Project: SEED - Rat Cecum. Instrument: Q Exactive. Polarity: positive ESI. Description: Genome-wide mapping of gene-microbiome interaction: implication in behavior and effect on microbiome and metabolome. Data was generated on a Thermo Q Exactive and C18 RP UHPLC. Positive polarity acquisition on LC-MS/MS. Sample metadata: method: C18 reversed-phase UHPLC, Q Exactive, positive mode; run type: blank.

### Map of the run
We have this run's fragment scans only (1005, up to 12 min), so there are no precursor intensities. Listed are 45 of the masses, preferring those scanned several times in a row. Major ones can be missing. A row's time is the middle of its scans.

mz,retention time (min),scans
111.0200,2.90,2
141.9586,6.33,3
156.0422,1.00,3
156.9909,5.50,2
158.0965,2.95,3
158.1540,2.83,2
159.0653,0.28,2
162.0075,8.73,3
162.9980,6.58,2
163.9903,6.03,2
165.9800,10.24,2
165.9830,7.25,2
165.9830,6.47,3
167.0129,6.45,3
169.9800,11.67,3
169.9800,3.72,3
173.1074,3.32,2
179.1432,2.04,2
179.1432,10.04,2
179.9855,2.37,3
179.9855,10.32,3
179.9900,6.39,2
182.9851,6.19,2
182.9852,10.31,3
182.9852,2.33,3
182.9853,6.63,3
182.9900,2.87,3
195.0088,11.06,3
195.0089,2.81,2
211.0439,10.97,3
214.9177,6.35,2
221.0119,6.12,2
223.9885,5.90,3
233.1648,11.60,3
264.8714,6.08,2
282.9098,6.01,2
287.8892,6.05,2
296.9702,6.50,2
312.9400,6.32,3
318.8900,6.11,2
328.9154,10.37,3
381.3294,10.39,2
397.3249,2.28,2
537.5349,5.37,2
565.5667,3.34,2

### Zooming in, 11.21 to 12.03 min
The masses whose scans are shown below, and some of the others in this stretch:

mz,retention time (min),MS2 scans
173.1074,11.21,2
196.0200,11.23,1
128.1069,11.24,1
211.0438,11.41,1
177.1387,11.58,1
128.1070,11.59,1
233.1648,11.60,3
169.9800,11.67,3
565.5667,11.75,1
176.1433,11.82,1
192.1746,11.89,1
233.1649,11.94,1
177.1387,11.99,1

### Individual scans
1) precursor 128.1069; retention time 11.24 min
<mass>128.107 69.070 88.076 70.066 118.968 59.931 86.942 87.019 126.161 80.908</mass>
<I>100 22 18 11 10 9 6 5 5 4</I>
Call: Composition C7H14NO+; not identified further.
Peak assignments:
  69.070 = C5H9+ (C2H5NO lost)
  70.066 = C4H8N+ (C3H6O lost)
  88.076 = C4H10NO+ (C3H4 lost)
  128.107 = C7H14NO+ precursor

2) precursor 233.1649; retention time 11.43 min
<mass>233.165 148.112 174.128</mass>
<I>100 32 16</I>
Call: Ion C14H21N2O+, likely [M+H]+ of C14H20N2O; structure open. Class: Carboxylic acids and derivatives.
Peak assignments:
  148.112 = C10H14N+ (C4H7NO lost)
  174.128 = C12H16N+ (C2H5NO lost)
  233.165 = C14H21N2O+ precursor

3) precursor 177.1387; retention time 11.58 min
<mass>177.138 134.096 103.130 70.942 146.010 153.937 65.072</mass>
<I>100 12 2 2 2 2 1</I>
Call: Ion C11H17N2+, likely [M+H]+ of C11H16N2; structure open.
Structure candidates for C11H16N2 [M+H]+, most likely first:
  1-(3-Methylphenyl)piperazine, Cc1cccc(N2CCNCC2)c1 (6%)
  Ortho-Methylphenylpiperazine, Cc1ccccc1N1CCNCC1 (6%)
  1-(4-methylphenyl)piperazine, Cc1ccc(N2CCNCC2)cc1 (4%)
  not listed (84%)
Peak assignments:
  134.096 = C9H12N+ (C2H5N lost)
  177.138 = C11H17N2+ precursor

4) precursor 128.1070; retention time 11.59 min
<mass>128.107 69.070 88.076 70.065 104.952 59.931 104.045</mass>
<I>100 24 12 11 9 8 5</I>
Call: Composition C7H14NO+; not identified further.
Peak assignments:
  69.070 = C5H9+ (C2H5NO lost)
  70.065 = C4H8N+ (C3H6O lost)
  88.076 = C4H10NO+ (C3H4 lost)
  128.107 = C7H14NO+ precursor

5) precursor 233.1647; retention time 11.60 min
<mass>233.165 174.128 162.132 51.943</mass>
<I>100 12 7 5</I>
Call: Ion C14H21N2O+, likely [M+H]+ of C14H20N2O; structure open.
Structure candidates for C14H20N2O [M+H]+, most likely first:
  N-[(4-piperidin-1-ylphenyl)methyl]acetamide, CC(=O)NCc1ccc(N2CCCCC2)cc1 (15%)
  not listed (85%)
Peak assignments:
  174.128 = C12H16N+ (C2H5NO lost)
  233.165 = C14H21N2O+ precursor

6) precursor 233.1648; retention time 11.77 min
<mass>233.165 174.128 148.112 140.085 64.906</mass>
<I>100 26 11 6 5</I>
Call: Ion C14H21N2O+, likely [M+H]+ of C14H20N2O; structure open.
Structure candidates for C14H20N2O [M+H]+, most likely first:
  N-[(4-phenylpiperidin-4-yl)methyl]acetamide, CC(=O)NCC1(c2ccccc2)CCNCC1 (13%)
  not listed (87%)
Peak assignments:
  148.112 = C10H14N+ (C4H7NO lost)
  174.128 = C12H16N+ (C2H5NO lost)
  233.165 = C14H21N2O+ precursor

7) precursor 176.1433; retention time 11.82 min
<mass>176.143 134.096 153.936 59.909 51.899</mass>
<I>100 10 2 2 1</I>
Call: Composition C12H18N+; not identified further.
Peak assignments:
  134.096 = C9H12N+ (C3H6 lost)
  176.143 = C12H18N+ precursor

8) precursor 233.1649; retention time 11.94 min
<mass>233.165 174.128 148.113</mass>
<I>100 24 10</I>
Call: Ion C14H21N2O+, likely [M+H]+ of C14H20N2O; structure open.
Peak assignments:
  148.113 = C10H14N+ (C4H7NO lost)
  174.128 = C12H16N+ (C2H5NO lost)
  233.165 = C14H21N2O+ precursor

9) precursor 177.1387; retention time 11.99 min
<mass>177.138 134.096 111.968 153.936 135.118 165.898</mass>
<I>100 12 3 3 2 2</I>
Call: Ion C11H17N2+, likely [M+H]+ of C11H16N2; structure open.
Structure candidates for C11H16N2 [M+H]+, most likely first:
  1-(3-Methylphenyl)piperazine, Cc1cccc(N2CCNCC2)c1 (28%)
  not listed (72%)
Peak assignments:
  134.096 = C9H12N+ (C2H5N lost)
  177.138 = C11H17N2+ precursor

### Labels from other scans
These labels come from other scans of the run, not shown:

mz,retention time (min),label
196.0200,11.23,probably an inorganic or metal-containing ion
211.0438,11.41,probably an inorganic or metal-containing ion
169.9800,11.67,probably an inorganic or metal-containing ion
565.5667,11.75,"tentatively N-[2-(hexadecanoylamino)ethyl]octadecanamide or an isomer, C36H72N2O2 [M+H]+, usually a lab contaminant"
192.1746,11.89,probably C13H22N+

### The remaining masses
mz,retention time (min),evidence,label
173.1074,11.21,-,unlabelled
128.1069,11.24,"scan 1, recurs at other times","C7H14NO+ (perhaps background, or a peak's tail)"
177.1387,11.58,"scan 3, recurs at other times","probably C11H16N2 [M+H]+ (perhaps background, or a peak's tail)"
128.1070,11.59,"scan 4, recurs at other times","C7H14NO+ (perhaps background, or a peak's tail)"
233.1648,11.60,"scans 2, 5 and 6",probably C14H20N2O [M+H]+
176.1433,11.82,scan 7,C12H18N+
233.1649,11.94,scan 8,probably C14H20N2O [M+H]+
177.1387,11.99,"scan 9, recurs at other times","probably C11H16N2 [M+H]+ (perhaps background, or a peak's tail)"